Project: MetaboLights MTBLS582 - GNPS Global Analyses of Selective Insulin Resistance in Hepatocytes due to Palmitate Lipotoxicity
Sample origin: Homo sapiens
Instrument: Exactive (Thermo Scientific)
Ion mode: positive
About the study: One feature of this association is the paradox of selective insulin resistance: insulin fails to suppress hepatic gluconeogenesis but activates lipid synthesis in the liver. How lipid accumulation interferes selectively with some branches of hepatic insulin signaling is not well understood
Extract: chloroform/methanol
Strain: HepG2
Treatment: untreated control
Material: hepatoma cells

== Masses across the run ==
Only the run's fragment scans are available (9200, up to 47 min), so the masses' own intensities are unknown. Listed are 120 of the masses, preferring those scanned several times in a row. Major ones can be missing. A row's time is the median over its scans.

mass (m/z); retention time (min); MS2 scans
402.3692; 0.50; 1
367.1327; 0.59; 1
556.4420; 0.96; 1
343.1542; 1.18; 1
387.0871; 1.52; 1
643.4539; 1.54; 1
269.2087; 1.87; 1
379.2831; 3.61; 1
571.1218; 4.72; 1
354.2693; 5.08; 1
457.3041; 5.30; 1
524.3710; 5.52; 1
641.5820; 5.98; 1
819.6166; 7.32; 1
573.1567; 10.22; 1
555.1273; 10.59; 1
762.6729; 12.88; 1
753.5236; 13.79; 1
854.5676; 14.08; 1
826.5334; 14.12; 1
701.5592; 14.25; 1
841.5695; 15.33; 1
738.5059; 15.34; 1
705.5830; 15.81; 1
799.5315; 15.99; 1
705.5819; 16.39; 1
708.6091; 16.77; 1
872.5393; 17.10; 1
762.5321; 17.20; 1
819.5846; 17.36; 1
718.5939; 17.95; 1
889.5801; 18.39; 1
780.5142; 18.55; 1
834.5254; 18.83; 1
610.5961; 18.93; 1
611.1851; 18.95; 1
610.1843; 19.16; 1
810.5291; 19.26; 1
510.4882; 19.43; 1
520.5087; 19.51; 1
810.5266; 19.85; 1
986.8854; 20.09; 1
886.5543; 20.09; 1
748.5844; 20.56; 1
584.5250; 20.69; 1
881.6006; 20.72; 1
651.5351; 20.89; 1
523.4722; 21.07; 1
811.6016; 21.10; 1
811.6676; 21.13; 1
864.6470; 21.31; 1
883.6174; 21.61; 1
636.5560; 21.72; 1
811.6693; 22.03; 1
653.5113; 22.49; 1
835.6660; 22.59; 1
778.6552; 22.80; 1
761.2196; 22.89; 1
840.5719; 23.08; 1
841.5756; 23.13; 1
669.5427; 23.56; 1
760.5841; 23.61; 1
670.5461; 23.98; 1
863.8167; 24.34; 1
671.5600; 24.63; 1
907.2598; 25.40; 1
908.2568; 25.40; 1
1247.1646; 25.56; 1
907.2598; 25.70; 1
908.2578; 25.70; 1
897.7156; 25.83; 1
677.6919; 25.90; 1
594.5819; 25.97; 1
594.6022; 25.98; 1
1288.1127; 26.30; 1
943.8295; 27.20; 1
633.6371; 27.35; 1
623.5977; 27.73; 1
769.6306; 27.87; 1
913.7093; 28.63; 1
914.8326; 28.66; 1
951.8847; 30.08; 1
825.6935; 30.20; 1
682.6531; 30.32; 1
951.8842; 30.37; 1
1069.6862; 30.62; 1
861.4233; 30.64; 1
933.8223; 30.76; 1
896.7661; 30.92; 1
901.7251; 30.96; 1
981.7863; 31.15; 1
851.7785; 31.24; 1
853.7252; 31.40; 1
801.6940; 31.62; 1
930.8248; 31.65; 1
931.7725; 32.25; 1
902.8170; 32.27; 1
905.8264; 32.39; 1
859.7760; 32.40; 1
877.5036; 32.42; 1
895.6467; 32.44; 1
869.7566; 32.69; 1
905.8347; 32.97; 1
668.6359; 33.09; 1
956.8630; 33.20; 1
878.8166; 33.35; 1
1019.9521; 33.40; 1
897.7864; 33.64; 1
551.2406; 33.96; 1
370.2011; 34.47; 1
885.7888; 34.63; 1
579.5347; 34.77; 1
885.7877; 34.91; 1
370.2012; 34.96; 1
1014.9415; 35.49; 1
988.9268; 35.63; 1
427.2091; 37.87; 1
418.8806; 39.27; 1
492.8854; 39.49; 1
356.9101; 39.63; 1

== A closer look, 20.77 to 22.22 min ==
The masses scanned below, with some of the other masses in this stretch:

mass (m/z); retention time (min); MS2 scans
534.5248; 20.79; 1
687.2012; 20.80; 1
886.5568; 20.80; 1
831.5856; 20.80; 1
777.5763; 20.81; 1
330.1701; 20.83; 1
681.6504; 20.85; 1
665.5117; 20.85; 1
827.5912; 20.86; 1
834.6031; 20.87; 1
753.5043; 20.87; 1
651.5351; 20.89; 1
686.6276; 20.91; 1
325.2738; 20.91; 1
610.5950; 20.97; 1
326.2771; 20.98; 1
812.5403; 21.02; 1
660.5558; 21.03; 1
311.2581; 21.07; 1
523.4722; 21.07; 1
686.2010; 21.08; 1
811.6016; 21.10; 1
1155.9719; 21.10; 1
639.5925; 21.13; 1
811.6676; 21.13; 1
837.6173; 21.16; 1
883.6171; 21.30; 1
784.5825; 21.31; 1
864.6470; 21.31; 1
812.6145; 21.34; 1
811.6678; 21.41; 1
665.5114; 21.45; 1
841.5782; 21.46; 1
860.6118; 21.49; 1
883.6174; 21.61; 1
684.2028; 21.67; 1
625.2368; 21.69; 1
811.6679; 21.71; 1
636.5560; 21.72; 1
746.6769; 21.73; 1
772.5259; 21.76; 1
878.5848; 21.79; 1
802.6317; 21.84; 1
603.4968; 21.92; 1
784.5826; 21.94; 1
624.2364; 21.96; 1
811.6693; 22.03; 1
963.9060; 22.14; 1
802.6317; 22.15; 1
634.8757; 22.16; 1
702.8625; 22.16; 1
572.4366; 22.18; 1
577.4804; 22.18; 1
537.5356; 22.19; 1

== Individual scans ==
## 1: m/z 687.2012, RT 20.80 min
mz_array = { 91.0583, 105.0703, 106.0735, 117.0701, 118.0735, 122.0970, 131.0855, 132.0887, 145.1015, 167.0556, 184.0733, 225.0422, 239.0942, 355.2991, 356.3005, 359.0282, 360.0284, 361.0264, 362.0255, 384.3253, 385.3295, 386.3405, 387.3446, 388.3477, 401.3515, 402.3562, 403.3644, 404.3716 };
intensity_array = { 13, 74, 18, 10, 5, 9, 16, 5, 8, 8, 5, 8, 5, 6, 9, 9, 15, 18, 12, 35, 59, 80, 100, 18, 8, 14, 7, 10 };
Small ions: 145.1015 C11H13+, 122.0970 C8H12N+, 117.0701 C9H9+, 105.0703 C8H9+.

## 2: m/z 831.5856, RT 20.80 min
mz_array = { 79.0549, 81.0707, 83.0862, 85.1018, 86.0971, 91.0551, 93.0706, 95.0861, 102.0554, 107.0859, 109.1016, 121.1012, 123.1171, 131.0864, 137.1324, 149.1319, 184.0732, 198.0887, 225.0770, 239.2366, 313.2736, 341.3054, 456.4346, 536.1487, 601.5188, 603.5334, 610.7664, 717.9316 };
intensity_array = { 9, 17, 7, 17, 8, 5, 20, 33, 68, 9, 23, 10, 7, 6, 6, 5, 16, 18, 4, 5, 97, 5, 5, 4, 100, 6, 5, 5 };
Ion formula probably C44H84N2O10P+.
Annotated peaks:
  603.5334 C34H71N2O6+
  601.5188 C34H69N2O6+
  341.3054 C21H41O3+
  225.0770 C11H13O5+
  198.0887 C10H14O4+•
  184.0732 C5H15NO4P+
  137.1324 C10H17+
  131.0864 C10H11+
  123.1171 C9H15+
  121.1012 C9H13+
  109.1016 C8H13+
  107.0859 C8H11+
  102.0554 C4H8NO2+
  95.0861 C7H11+
  93.0706 C7H9+
  91.0551 C7H7+
  86.0971 C5H12N+
  85.1018 C6H13+
  83.0862 C6H11+
  81.0707 C6H9+
  79.0549 C6H7+

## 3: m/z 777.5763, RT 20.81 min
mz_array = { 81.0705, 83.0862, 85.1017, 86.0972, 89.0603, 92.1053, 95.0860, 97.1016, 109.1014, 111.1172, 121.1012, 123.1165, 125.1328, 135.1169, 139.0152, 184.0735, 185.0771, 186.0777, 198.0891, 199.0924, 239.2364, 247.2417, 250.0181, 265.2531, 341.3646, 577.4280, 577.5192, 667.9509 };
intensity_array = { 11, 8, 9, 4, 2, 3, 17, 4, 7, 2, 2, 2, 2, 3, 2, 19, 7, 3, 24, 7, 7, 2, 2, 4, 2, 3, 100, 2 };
Small ions: 109.1014 C8H13+, 95.0860 C7H11+, 85.1017 C6H13+, 83.0862 C6H11+, 81.0705 C6H9+.

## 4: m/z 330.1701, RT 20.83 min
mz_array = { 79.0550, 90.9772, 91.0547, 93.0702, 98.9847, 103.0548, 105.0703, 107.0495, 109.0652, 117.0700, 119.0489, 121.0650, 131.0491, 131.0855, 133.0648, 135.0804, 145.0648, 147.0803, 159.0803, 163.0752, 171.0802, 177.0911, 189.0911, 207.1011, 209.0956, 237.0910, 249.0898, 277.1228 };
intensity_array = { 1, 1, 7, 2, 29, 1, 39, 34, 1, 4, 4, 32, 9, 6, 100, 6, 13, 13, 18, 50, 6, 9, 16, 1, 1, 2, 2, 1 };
Tentatively c1cc(OCC2CO2)ccc1Cc1ccc(OCC2CO2)cc1 or a related isomer (C19H20O4, [M+NH4]+).
Possible structures for C19H20O4 [M+NH4]+ (probability):
  c1cc(OCC2CO2)ccc1Cc1ccc(OCC2CO2)cc1: 0.18
  c1ccc(OCC2CO2)c(Cc2ccccc2OCC2CO2)c1: 0.12
  c1ccc(OCC2CO2)c(Cc2ccc(OCC3CO3)cc2)c1: 0.07
  none of these: 0.63
Annotated peaks:
  189.0911 C12H13O2+
  177.0911 C11H13O2+
  171.0802 C12H11O+
  163.0752 C10H11O2+
  159.0803 C11H11O+
  147.0803 C10H11O+
  145.0648 C10H9O+
  135.0804 C9H11O+
  133.0648 C9H9O+
  131.0855 C10H11+
  131.0491 C9H7O+
  121.0650 C8H9O+
  117.0700 C9H9+
  107.0495 C7H7O+
  105.0703 C8H9+
  91.0547 C7H7+

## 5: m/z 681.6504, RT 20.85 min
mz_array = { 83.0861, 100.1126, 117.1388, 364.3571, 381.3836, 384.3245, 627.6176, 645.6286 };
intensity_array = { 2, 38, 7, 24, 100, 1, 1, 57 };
Ion formula C42H85N2O4+; adduct and structure open.

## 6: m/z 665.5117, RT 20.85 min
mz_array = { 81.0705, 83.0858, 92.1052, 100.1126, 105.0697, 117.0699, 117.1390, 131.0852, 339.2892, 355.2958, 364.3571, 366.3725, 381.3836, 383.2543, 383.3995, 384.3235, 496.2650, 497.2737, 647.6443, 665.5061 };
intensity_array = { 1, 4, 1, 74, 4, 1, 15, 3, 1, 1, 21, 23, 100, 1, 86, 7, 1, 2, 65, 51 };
Small ions: 117.1390 C6H17N2+, 100.1126 C6H14N+.

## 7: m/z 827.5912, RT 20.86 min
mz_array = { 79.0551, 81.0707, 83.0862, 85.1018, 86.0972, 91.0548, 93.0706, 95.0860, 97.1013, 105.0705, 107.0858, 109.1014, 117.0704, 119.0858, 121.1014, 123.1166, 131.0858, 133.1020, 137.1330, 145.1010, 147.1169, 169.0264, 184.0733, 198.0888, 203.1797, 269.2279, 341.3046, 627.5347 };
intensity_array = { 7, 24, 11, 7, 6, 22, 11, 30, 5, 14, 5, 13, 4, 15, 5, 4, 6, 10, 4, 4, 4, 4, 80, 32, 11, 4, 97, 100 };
Small ions: 133.1020 C10H13+, 131.0858 C10H11+, 121.1014 C9H13+, 119.0858 C9H11+, 109.1014 C8H13+, 107.0858 C8H11+, 105.0705 C8H9+, 97.1013 C7H13+, 95.0860 C7H11+, 93.0706 C7H9+, 91.0548 C7H7+, 86.0972 C5H12N+, 85.1018 C6H13+, 83.0862 C6H11+, 81.0707 C6H9+, 79.0551 C6H7+. Often a marker: 91.0548 (benzyl or tropylium); isomers are possible.

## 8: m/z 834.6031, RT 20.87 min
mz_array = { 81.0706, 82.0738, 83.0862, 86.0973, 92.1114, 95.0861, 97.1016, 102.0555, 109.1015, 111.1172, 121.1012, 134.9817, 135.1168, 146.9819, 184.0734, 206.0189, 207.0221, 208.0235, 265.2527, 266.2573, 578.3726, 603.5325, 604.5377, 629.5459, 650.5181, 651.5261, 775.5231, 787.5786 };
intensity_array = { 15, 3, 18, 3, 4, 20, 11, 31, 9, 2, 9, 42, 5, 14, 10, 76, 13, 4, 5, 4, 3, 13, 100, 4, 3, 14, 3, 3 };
Small ions: 135.1168 C10H15+, 121.1012 C9H13+, 109.1015 C8H13+, 102.0555 C4H8NO2+, 97.1016 C7H13+, 95.0861 C7H11+, 83.0862 C6H11+, 81.0706 C6H9+.

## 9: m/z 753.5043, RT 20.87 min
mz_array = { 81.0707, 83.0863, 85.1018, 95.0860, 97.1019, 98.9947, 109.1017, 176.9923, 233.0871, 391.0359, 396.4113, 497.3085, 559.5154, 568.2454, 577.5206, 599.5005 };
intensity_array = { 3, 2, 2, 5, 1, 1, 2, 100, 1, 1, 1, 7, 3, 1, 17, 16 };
Ion formula probably C40H75NaO9P+.
Annotated peaks:
  176.9923 C3H7NaO5P+
  95.0860 C7H11+

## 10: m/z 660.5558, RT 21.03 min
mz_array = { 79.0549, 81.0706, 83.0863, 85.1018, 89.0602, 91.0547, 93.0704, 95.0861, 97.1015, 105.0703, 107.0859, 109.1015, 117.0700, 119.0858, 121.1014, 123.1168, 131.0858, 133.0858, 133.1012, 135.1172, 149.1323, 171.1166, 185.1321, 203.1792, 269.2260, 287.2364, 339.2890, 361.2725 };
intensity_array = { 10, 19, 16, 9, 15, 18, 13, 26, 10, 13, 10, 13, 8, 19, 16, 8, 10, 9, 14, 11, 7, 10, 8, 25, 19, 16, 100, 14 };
Ion formula C41H74NO5+; adduct and structure open.
Annotated peaks:
  171.1166 C13H15+
  149.1323 C11H17+
  135.1172 C10H15+
  133.1012 C10H13+
  131.0858 C10H11+
  123.1168 C9H15+
  121.1014 C9H13+
  119.0858 C9H11+
  117.0700 C9H9+
  109.1015 C8H13+
  107.0859 C8H11+
  105.0703 C8H9+
  97.1015 C7H13+
  95.0861 C7H11+
  93.0704 C7H9+
  91.0547 C7H7+
  85.1018 C6H13+
  83.0863 C6H11+
  81.0706 C6H9+
  79.0549 C6H7+

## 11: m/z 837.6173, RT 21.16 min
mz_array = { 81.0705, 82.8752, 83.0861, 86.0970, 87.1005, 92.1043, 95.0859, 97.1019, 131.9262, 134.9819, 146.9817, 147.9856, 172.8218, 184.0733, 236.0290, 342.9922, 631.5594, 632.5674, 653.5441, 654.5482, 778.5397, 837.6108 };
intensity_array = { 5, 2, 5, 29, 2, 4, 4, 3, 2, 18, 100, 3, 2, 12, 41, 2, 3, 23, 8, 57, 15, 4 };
Tentatively the lipid PC 38:2 (C46H88NO8P, [M+Na]+). What was isolated is the M+1 isotope of that ion.

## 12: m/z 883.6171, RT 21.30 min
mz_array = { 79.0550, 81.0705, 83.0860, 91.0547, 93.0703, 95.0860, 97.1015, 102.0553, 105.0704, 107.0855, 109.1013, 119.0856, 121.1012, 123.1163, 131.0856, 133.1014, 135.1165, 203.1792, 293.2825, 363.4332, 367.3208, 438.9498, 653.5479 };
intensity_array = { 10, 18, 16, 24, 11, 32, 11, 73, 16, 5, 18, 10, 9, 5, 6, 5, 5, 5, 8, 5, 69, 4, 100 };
Small ions: 133.1014 C10H13+, 131.0856 C10H11+, 121.1012 C9H13+, 119.0856 C9H11+, 109.1013 C8H13+, 105.0704 C8H9+, 102.0553 C4H8NO2+, 97.1015 C7H13+, 95.0860 C7H11+, 93.0703 C7H9+, 91.0547 C7H7+, 83.0860 C6H11+, 81.0705 C6H9+, 79.0550 C6H7+. Often a marker: 91.0547 (benzyl or tropylium); isomers are possible.

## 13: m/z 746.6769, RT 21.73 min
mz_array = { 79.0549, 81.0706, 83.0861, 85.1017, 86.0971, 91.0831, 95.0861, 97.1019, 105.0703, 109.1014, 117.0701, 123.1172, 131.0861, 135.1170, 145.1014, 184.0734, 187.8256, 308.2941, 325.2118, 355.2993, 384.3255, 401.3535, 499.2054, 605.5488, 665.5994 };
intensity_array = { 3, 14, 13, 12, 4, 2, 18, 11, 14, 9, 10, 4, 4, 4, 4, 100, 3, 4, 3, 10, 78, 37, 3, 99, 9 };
Small ions: 117.0701 C9H9+, 109.1014 C8H13+, 105.0703 C8H9+, 97.1019 C7H13+, 95.0861 C7H11+, 85.1017 C6H13+, 83.0861 C6H11+, 81.0706 C6H9+.

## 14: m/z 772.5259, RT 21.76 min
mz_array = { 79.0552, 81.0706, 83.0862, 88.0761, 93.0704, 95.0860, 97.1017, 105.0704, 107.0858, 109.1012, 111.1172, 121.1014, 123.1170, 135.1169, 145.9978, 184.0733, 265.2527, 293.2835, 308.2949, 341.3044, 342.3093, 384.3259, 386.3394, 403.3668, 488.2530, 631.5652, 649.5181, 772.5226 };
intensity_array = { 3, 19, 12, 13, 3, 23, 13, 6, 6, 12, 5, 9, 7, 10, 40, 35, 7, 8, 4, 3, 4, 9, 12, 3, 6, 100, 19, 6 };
Small ions: 135.1169 C10H15+, 123.1170 C9H15+, 121.1014 C9H13+, 111.1172 C8H15+, 109.1012 C8H13+, 107.0858 C8H11+, 105.0704 C8H9+, 97.1017 C7H13+, 95.0860 C7H11+, 88.0761 C4H10NO+, 83.0862 C6H11+, 81.0706 C6H9+.

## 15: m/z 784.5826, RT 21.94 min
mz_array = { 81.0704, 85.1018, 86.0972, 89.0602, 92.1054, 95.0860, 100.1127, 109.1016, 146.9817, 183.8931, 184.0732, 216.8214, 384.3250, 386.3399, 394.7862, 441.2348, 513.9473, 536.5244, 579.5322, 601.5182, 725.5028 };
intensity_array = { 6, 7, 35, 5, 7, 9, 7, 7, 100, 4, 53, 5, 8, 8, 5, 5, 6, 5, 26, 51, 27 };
Ion formula probably C42H84NNaO8P+.
Annotated peaks:
  601.5182 C37H70NaO4+
  386.3399 C24H45NNaO+
  146.9817 C2H5NaO4P+
  109.1016 C8H13+
  100.1127 C6H14N+
  95.0860 C7H11+
  86.0972 C5H12N+
  85.1018 C6H13+
  81.0704 C6H9+

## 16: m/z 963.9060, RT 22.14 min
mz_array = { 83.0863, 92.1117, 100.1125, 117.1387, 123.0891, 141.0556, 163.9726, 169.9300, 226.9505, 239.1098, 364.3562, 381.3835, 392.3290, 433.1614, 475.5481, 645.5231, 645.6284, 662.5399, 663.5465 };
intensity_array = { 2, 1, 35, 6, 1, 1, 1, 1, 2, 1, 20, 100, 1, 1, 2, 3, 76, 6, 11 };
Small ions: 117.1387 C6H17N2+, 100.1125 C6H14N+.

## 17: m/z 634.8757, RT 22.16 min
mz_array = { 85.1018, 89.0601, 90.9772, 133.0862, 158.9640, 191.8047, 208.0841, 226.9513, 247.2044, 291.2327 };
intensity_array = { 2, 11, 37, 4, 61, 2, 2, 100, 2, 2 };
Reads as salt cluster ion.

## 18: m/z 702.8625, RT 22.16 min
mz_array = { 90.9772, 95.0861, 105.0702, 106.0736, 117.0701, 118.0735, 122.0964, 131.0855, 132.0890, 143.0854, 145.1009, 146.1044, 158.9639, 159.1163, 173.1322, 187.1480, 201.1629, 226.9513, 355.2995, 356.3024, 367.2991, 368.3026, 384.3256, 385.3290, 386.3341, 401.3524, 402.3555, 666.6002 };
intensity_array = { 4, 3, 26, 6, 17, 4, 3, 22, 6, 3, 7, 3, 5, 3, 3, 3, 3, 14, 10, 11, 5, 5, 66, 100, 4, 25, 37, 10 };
Small ions: 117.0701 C9H9+, 105.0702 C8H9+.

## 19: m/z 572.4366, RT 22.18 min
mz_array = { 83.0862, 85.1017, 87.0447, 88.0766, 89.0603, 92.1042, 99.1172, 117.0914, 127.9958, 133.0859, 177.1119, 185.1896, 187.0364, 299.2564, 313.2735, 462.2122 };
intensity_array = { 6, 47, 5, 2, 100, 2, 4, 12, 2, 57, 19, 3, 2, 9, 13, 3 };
Tentatively CCCCCCCCCCOCCOCCOCCOCCOCCOCCOCCOCCOCCO or a related isomer (C28H58O10, [M+NH4]+).
Possible structures for C28H58O10 [M+NH4]+ (probability):
  CCCCCCCCCCOCCOCCOCCOCCOCCOCCOCCOCCOCCO: 0.32
  CC(C)CCCCCCCOCCOCCOCCOCCOCCOCCOCCOCCOCCO: 0.04
  none of these: 0.64
Annotated peaks:
  177.1119 C8H17O4+
  133.0859 C6H13O3+
  117.0914 C6H13O2+
  89.0603 C4H9O2+
  87.0447 C4H7O2+
  85.1017 C6H13+
  83.0862 C6H11+

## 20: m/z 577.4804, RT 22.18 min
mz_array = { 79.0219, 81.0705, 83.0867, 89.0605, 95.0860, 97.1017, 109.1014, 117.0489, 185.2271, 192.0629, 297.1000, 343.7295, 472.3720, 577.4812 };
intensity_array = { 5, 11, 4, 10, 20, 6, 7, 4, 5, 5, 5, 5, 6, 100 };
Ion formula probably C34H66NaO5+.
Annotated peaks:
  577.4812 C34H66NaO5+ (precursor)
  185.2271 C13H29+
  109.1014 C8H13+
  97.1017 C7H13+
  95.0860 C7H11+
  83.0867 C6H11+
  81.0705 C6H9+

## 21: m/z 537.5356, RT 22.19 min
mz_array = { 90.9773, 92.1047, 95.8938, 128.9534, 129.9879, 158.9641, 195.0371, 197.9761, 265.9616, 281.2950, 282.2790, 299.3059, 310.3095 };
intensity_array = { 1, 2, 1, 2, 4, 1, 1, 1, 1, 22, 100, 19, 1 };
Ion formula C34H69N2O2+; adduct and structure open.

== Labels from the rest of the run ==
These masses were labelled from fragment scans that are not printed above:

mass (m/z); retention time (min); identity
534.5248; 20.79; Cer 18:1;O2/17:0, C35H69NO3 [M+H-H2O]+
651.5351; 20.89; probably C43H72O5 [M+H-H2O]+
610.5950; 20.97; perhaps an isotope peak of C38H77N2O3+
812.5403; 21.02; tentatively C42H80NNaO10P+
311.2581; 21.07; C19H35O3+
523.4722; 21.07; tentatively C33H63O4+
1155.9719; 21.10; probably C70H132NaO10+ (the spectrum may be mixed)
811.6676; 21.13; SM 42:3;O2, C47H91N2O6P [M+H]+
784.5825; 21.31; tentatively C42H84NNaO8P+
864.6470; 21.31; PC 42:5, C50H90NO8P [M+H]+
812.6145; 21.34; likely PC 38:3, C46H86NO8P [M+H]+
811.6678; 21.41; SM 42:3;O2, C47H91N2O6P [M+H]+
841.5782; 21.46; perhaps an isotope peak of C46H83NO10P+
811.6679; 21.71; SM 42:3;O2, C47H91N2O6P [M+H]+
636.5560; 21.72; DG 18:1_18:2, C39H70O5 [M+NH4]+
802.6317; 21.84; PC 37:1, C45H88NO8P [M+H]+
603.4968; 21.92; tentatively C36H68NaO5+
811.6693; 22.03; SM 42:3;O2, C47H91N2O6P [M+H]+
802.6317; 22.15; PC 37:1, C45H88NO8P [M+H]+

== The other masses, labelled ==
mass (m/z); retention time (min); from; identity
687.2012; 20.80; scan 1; not assigned
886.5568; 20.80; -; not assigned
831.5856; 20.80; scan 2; tentatively C44H84N2O10P+
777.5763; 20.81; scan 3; not assigned
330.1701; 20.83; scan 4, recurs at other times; tentatively c1cc(OCC2CO2)ccc1Cc1ccc(OCC2CO2)cc1 or an isomer, C19H20O4 [M+NH4]+, usually a lab contaminant (perhaps background, or a peak's tail)
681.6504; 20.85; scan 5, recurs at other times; probably C42H85N2O4+ (perhaps background, or a peak's tail)
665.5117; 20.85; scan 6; not assigned
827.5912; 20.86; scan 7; not assigned
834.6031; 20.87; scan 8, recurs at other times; not assigned (perhaps background, or a peak's tail)
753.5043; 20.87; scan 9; tentatively C40H75NaO9P+
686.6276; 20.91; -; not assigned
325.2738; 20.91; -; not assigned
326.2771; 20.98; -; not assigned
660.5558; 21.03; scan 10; C41H74NO5+
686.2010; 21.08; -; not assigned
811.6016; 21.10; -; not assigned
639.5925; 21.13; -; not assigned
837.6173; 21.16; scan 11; perhaps an isotope peak of C46H88NNaO8P+
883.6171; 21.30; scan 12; not assigned
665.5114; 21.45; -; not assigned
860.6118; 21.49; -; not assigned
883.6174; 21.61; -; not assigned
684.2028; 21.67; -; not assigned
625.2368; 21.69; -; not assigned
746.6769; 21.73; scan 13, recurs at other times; not assigned (perhaps background, or a peak's tail)
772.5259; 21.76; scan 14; not assigned
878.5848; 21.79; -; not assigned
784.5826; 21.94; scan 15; tentatively C42H84NNaO8P+
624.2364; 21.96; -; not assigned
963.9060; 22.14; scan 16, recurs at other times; not assigned (perhaps background, or a peak's tail)
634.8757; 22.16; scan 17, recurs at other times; probably a salt cluster ion (perhaps background, or a peak's tail)
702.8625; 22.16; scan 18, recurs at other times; not assigned (perhaps background, or a peak's tail)
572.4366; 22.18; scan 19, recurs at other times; tentatively CCCCCCCCCCOCCOCCOCCOCCOCCOCCOCCOCCOCCO or an isomer, C28H58O10 [M+NH4]+, usually a lab contaminant (perhaps background, or a peak's tail)
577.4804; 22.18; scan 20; tentatively C34H66NaO5+
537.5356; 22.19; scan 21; probably C34H69N2O2+